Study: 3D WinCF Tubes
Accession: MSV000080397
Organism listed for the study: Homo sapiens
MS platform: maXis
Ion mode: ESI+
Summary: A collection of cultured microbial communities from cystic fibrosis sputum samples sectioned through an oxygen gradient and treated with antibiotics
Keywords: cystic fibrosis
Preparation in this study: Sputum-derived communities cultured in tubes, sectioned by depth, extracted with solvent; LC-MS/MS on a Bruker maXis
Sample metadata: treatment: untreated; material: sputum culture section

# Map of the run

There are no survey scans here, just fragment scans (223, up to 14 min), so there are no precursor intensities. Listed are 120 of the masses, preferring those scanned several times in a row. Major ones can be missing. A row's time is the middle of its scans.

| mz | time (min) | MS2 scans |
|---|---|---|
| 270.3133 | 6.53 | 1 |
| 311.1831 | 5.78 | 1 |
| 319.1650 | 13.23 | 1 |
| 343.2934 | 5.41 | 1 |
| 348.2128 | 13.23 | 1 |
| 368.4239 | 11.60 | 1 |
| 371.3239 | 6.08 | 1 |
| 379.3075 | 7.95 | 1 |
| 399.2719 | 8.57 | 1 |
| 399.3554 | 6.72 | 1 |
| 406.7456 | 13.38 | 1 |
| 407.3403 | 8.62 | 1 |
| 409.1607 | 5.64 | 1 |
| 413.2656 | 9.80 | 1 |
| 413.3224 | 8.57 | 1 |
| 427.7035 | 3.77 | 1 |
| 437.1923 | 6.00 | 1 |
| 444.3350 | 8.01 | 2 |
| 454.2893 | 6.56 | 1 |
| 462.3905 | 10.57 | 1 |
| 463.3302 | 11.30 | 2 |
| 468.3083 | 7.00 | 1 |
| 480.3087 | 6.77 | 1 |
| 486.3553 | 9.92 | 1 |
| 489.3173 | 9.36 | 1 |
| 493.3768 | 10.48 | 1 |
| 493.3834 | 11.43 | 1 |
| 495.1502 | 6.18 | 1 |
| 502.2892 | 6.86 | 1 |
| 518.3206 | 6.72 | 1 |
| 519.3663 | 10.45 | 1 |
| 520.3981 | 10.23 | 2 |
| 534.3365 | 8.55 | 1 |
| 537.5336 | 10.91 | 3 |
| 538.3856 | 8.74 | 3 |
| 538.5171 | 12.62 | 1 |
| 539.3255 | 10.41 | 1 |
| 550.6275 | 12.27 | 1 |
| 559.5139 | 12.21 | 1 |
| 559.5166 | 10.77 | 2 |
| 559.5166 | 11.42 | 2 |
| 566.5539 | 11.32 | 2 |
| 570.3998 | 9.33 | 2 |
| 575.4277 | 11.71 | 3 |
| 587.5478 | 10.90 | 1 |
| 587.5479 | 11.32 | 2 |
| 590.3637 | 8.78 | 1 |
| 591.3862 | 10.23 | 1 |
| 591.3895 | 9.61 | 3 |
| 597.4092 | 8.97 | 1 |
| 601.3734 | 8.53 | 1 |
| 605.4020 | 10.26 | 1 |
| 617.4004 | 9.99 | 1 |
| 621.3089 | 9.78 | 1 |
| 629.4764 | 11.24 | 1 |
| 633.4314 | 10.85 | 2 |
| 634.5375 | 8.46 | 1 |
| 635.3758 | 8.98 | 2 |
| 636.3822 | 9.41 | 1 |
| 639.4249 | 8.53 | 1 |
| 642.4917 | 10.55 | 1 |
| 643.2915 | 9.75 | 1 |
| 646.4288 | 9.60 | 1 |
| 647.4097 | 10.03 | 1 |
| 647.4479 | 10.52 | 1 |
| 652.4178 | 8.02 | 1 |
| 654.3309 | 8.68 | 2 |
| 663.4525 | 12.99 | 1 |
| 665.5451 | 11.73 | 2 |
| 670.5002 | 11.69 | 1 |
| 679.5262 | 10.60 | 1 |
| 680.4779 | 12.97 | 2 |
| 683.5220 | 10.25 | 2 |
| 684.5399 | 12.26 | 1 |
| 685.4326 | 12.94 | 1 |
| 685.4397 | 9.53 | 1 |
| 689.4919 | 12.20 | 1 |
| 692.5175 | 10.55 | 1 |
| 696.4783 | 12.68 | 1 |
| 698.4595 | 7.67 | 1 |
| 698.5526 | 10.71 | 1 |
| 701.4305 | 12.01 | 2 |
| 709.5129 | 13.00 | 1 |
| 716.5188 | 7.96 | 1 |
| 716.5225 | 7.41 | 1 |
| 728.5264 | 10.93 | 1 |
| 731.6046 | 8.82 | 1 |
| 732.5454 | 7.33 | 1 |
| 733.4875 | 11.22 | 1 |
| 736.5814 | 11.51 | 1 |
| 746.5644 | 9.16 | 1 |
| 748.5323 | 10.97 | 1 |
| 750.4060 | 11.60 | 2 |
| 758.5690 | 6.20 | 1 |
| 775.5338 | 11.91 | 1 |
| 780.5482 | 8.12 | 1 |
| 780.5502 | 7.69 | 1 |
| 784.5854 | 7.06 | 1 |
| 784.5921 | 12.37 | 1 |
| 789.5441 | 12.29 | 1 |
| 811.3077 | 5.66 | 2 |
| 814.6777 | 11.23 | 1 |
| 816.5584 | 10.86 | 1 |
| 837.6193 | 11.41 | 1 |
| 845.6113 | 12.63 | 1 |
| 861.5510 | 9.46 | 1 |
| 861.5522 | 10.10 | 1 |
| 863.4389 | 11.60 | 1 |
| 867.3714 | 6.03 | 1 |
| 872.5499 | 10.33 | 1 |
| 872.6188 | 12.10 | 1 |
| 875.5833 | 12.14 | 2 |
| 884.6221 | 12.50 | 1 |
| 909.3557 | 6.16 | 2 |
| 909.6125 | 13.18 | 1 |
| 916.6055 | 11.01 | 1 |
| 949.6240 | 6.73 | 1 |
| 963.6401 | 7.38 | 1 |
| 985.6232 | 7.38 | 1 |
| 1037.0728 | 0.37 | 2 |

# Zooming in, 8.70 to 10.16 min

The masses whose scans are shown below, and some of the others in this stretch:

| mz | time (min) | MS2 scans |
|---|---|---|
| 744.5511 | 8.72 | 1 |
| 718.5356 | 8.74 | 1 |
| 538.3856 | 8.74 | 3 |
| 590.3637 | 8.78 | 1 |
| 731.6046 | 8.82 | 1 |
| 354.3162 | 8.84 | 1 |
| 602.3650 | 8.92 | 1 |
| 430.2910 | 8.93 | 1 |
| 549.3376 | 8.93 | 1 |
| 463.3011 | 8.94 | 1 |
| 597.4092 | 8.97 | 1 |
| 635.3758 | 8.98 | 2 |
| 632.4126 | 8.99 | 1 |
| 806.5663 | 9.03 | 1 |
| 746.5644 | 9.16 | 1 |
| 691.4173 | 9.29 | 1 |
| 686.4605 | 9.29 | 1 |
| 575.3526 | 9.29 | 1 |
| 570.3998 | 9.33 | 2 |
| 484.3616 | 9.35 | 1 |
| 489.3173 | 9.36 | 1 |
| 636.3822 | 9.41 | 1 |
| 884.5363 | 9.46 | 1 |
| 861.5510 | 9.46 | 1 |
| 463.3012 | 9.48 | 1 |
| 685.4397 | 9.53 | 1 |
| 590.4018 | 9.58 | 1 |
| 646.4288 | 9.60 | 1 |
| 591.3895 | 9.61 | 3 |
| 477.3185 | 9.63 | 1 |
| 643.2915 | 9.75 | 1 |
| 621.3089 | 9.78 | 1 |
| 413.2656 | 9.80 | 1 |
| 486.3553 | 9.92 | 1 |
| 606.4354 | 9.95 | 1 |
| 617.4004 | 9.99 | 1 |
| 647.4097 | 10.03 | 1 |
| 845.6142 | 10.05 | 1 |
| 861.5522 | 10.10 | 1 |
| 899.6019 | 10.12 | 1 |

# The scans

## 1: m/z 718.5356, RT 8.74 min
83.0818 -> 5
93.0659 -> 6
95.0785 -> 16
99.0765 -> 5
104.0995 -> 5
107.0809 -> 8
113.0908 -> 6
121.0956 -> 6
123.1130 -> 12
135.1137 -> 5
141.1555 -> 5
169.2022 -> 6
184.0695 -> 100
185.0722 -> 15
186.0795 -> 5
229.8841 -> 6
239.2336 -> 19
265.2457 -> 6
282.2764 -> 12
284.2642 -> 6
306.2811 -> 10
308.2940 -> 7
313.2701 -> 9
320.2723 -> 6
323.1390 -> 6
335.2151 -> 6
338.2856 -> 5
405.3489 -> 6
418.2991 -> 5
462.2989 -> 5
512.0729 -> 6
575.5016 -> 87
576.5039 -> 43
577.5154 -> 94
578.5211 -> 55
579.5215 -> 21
Fragments: 578.5211 C33H73NO4P+, 577.5154 C37H69O4+, 575.5016 C37H67O4+, 313.2701 C19H37O3+, 308.2940 C20H38NO+, 282.2764 C18H36NO+. Composition C39H77NO8P+; not identified further.

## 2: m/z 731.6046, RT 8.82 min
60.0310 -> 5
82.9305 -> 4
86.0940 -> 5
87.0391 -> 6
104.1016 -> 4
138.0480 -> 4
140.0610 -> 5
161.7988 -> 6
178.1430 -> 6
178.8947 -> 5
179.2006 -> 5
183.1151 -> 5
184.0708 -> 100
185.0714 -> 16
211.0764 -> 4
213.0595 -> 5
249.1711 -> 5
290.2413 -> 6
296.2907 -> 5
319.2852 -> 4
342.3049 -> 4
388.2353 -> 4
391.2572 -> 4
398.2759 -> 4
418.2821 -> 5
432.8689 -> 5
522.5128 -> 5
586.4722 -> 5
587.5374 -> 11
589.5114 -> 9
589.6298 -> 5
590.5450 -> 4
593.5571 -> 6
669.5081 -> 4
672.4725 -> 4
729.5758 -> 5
Peaks explained: 593.5571 C37H73N2O3+, 211.0764 C14H11O2+, 178.1430 C8H20NO3+. Composition C41H84N2O6P+; not identified further.

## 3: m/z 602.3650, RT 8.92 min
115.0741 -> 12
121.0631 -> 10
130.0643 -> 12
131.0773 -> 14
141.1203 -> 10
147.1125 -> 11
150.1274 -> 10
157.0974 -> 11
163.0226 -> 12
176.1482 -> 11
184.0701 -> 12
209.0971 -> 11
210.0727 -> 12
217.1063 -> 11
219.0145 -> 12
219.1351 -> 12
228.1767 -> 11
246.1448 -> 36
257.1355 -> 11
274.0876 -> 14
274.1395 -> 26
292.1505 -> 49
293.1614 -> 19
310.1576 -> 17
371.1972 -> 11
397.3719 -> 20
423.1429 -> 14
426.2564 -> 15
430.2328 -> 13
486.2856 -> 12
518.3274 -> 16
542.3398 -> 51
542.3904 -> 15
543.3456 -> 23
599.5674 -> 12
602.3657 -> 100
Losses from the precursor: C2H4O2 to 542.3398. Low-mass fragments fit 150.1274 C10H16N+.

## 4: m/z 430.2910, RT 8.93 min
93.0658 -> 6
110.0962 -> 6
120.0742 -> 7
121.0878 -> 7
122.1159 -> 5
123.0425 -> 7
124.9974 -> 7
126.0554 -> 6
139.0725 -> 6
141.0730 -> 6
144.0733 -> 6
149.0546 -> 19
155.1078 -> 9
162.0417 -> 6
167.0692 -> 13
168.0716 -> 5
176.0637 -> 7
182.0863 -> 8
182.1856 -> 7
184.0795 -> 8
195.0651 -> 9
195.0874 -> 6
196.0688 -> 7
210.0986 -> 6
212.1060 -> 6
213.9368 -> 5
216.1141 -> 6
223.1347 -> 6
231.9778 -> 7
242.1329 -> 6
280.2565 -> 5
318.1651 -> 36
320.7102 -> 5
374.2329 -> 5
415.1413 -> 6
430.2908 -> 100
Low-mass fragments fit 126.0554 C6H8NO2+, 110.0962 C7H12N+.

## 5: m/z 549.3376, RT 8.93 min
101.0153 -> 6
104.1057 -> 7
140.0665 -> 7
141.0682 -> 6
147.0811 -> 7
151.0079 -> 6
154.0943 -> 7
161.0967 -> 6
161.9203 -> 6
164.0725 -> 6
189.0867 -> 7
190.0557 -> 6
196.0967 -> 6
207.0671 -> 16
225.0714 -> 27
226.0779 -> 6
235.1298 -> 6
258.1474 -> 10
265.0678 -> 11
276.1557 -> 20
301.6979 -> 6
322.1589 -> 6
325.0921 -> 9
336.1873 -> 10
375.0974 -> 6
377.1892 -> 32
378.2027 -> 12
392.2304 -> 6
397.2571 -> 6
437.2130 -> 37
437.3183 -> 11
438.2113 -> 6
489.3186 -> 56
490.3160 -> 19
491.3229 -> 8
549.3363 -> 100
Ion C29H50NaO8+, likely [M+Na]+ of C29H50O8; structure open. Class: Carboxylic acids and derivatives. A better scan would help confirm this.

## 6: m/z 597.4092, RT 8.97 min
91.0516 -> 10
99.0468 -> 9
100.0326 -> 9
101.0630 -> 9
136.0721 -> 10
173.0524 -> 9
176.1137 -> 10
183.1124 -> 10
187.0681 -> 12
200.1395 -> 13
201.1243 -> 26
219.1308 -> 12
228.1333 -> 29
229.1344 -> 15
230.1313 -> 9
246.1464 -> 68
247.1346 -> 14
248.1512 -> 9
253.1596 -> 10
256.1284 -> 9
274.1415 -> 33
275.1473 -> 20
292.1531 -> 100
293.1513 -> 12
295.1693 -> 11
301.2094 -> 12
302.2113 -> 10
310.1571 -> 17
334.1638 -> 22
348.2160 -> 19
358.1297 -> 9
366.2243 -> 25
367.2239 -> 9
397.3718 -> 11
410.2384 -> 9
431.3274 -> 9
Candidate ion formulas, none certain: C32H57N2O8+, score 0.09.

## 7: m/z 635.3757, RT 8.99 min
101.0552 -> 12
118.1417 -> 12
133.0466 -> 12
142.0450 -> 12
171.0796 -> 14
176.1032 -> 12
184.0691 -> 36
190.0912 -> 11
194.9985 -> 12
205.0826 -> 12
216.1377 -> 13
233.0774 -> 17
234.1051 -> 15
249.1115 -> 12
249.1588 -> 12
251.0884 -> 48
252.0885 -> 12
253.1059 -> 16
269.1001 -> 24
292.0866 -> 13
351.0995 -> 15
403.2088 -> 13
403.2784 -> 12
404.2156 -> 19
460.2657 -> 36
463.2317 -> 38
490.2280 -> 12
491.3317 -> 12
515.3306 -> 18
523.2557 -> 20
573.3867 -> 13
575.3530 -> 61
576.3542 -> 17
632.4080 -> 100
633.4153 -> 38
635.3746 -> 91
Ion C33H56NaO10+, likely [M+Na]+ of C33H56O10; structure open. A better scan would help confirm this.

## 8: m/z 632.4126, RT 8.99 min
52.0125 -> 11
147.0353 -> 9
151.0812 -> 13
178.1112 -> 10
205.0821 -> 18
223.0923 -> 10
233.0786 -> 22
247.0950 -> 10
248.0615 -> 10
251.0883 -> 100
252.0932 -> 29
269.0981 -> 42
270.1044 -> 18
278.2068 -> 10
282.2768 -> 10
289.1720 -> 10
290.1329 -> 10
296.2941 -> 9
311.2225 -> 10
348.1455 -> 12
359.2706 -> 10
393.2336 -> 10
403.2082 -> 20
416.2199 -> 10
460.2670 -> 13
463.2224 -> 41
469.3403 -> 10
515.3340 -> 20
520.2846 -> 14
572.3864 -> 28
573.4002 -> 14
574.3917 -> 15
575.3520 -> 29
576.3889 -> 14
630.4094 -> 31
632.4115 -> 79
Ion formula probably C36H58NO8+. A better scan would help confirm this.

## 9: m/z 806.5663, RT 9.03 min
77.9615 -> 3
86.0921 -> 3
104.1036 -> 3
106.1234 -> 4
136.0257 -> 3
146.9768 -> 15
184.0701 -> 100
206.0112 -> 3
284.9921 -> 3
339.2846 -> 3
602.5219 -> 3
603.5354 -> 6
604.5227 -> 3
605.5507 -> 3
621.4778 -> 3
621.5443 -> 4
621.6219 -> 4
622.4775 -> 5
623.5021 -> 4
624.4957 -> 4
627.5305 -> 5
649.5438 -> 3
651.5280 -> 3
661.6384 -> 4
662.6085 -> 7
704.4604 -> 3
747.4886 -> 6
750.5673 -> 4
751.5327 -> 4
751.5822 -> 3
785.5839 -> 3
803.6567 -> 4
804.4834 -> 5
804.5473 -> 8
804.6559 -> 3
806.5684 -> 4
Composition C46H81NO8P+; not identified further.

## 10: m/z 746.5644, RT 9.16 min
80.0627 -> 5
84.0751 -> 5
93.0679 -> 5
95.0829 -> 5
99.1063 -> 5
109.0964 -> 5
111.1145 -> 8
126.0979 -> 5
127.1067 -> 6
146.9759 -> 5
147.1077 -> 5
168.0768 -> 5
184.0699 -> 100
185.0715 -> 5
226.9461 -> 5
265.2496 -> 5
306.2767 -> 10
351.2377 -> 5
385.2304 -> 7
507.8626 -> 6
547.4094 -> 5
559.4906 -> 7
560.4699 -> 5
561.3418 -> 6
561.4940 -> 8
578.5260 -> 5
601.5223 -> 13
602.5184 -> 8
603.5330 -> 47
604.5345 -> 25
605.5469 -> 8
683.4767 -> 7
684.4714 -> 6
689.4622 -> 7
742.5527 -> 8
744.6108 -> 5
Peaks explained: 605.5469 C39H73O4+, 603.5330 C39H71O4+, 601.5223 C39H69O4+, 306.2767 C20H36NO+. Ion formula probably C41H81NO8P+.

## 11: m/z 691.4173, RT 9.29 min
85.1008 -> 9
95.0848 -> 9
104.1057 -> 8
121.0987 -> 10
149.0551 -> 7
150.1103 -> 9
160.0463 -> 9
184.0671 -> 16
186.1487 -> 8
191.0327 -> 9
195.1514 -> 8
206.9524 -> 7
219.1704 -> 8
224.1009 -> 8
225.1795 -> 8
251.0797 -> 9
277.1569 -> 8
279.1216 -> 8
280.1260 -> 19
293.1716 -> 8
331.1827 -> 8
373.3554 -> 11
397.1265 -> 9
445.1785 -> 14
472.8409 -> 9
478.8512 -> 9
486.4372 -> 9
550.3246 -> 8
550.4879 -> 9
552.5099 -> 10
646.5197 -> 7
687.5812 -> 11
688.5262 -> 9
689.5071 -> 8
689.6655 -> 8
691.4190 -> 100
Composition C40H60NaO8+; not identified further. This ion alone may not settle the call.

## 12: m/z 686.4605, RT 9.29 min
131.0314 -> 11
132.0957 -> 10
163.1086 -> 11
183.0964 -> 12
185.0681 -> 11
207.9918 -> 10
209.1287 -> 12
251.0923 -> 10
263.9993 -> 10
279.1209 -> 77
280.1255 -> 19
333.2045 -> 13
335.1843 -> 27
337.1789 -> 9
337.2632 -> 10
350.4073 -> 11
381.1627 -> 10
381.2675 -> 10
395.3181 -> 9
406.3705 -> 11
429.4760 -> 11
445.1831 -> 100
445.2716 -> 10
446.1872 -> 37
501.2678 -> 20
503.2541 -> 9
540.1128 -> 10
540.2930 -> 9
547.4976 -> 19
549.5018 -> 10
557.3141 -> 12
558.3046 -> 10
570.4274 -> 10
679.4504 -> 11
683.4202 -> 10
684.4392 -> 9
Composition C40H64NO8+; not identified further. A better scan would help confirm this.

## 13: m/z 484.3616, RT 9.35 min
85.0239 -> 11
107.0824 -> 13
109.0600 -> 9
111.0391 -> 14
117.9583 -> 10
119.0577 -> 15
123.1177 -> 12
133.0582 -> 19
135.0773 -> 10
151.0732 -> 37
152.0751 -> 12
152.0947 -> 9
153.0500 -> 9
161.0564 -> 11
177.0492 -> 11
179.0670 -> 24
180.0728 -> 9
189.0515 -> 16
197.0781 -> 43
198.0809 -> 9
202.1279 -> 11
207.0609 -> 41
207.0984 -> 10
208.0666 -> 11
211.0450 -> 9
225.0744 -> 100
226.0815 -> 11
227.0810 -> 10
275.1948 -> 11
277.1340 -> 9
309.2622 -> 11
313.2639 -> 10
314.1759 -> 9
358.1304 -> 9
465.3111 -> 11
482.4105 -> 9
Peaks explained: 225.0744 C11H13O5+, 123.1177 C9H15+. Ion formula probably C27H50NO6+. Much of the strong signal is not assigned to this ion.

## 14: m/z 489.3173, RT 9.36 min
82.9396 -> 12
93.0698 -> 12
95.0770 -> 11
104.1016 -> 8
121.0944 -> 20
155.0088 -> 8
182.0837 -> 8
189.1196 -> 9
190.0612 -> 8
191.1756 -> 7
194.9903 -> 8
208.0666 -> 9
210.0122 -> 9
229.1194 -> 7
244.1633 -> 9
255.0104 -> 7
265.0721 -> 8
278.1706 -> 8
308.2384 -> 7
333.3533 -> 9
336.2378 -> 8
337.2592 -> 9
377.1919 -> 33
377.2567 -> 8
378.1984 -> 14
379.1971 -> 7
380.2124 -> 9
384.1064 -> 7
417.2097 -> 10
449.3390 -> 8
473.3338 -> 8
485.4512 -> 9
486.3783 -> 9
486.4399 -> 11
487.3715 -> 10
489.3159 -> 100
Ion formula probably C27H46NaO6+. This ion alone may not settle the call.

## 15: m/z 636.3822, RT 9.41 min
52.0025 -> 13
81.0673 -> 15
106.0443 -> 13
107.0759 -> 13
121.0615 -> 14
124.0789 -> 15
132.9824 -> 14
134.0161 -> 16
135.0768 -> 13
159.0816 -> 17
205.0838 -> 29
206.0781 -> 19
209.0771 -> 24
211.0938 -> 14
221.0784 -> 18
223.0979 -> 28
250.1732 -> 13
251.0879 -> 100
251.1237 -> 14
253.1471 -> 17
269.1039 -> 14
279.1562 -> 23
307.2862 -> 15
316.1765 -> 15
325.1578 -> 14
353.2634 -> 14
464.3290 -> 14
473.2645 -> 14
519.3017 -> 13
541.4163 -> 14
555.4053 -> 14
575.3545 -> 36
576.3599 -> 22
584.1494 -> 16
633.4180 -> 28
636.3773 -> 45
Losses from the precursor: C2H4O2 to 576.3599.

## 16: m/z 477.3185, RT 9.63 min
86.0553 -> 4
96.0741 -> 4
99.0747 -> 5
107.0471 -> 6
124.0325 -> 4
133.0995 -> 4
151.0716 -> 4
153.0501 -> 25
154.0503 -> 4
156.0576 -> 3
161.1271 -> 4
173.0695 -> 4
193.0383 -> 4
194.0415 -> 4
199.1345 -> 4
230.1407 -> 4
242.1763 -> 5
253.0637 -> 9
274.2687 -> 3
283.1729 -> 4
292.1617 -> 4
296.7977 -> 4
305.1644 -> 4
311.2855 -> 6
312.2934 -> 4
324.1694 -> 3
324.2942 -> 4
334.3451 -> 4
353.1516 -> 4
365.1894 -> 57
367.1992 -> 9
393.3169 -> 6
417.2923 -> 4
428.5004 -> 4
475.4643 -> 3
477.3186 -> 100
Ion C26H46NaO6+, likely [M+Na]+ of C26H46O6; structure open. A better scan would help confirm this.

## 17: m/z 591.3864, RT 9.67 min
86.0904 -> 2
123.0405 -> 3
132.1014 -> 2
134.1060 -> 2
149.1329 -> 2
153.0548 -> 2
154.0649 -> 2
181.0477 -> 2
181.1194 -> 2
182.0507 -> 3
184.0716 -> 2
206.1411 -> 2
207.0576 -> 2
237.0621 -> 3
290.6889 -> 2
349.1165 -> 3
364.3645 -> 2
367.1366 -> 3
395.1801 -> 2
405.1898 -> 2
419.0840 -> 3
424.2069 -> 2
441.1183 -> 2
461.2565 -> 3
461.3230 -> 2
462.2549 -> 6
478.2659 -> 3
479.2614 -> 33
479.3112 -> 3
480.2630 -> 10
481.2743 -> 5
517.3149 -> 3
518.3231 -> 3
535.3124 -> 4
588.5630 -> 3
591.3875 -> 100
Ion formula probably C34H55O8+. A better scan would help confirm this.

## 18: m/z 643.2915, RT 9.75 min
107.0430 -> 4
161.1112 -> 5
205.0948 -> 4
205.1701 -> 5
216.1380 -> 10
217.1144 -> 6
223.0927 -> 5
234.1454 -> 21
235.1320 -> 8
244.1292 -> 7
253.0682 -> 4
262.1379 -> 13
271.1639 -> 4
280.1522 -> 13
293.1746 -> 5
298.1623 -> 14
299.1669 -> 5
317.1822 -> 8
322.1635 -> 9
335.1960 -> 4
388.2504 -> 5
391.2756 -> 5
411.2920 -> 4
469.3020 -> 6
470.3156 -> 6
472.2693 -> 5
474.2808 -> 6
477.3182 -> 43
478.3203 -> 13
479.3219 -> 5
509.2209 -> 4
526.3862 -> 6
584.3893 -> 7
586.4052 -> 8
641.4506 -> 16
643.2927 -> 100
Ion formula probably C33H50NaO7P2+. This ion alone may not settle the call.

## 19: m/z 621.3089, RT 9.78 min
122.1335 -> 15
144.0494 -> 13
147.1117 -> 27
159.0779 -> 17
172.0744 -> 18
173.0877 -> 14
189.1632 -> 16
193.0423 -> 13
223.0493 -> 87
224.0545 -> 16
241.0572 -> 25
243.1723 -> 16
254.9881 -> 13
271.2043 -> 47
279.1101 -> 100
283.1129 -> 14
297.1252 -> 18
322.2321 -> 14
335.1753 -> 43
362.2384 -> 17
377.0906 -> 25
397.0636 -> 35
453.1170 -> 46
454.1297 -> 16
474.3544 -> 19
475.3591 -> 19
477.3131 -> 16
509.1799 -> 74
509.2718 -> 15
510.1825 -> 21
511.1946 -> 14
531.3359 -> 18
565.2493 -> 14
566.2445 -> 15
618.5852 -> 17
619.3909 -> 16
Ion C33H51O7P2+, likely [M+H]+ of C33H50O7P2; structure open. A better scan would help confirm this.
Chance of each structure for C33H50O7P2 [M+H]+:
  CC(C)(C)c1ccc(OP2OCC3(CO2)COP(=O)(Oc2ccc(C(C)(C)C)cc2C(C)(C)C)OC3)c(C(C)(C)C)c1 (0.40)
  none of these (0.60)

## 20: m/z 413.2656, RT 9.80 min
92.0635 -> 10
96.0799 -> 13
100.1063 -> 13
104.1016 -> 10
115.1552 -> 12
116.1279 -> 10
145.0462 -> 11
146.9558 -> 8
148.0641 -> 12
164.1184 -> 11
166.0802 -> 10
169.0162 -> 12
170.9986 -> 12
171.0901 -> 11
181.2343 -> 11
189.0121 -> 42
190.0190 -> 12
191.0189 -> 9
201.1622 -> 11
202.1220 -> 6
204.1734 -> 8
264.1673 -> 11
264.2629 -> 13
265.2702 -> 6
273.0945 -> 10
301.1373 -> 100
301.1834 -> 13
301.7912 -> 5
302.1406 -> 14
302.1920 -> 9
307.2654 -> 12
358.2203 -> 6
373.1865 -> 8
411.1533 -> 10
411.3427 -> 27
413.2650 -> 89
Composition C24H38NaO4+; not identified further. Much of the strong signal is not assigned to this ion.

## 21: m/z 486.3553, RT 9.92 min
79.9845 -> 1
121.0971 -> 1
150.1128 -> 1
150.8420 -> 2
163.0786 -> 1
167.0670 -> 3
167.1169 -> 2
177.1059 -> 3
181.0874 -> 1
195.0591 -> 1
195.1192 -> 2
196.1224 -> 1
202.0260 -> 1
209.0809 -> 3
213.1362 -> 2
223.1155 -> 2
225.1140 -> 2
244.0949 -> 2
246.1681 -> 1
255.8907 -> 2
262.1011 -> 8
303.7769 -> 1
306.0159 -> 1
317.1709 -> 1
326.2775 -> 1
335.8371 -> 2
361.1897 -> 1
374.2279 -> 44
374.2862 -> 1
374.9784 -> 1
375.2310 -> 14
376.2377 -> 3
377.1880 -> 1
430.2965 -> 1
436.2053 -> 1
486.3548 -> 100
Ion formula probably C28H49NNaO4+. This ion alone may not settle the call.

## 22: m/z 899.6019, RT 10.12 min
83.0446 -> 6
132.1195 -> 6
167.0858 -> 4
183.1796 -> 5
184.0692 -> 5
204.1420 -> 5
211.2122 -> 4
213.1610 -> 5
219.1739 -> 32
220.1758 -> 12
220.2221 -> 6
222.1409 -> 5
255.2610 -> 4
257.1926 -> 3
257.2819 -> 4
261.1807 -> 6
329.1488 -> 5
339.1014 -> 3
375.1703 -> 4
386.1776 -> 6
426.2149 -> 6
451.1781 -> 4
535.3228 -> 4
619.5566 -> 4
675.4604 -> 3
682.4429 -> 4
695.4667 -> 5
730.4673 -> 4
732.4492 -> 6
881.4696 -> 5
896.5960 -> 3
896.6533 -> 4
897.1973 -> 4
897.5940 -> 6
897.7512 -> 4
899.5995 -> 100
Ion formula probably C56H83O9+. This ion alone may not settle the call.

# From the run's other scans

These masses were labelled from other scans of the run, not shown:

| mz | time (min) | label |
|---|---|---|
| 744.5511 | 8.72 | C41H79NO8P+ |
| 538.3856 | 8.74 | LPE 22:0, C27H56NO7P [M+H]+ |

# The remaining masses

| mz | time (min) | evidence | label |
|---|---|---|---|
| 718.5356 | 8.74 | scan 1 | C39H77NO8P+ |
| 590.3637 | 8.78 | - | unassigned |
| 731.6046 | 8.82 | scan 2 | probably C41H84N2O6P+ |
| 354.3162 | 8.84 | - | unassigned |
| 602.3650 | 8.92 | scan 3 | unassigned |
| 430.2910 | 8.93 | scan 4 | unassigned |
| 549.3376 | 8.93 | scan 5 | probably C29H50O8 [M+Na]+ |
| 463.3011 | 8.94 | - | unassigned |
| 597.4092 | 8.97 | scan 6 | unassigned |
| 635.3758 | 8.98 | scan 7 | probably C33H56O10 [M+Na]+ |
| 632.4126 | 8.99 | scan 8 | tentatively C36H58NO8+ |
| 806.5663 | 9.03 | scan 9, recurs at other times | probably C46H81NO8P+ (perhaps background, or a peak's tail) |
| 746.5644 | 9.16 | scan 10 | tentatively C41H81NO8P+ |
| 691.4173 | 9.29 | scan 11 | probably C40H60NaO8+ |
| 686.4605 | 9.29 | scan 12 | probably C40H64NO8+ |
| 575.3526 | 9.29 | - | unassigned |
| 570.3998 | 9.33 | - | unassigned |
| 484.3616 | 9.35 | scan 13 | tentatively C27H50NO6+ (the spectrum may be mixed) |
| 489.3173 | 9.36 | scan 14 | tentatively C27H46NaO6+ |
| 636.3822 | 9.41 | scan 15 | unassigned |
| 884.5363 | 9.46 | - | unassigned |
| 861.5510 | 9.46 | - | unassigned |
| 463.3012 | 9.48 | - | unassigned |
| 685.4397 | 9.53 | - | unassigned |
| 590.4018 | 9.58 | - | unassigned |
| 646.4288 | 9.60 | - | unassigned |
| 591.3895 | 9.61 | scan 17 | tentatively C34H55O8+ |
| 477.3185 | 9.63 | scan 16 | probably C26H46O6 [M+Na]+ |
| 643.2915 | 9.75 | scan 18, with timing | probably [M+Na]+ of the molecule that gives 621.3089 (C33H50O7P2) |
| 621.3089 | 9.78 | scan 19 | probably C33H50O7P2 [M+H]+ |
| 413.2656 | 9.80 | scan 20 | probably C24H38NaO4+ (the spectrum may be mixed) |
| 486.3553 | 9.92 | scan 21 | tentatively C28H49NNaO4+ |
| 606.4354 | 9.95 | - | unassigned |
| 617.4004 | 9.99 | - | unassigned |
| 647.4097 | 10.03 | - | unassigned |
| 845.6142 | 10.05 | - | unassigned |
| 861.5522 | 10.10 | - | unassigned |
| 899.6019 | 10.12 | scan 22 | tentatively C56H83O9+ |

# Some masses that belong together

- At 9.78 min, 2 masses probably come from one molecule, C33H50O7P2: 621.3089 [M+H]+ and 643.2915 [M+Na]+.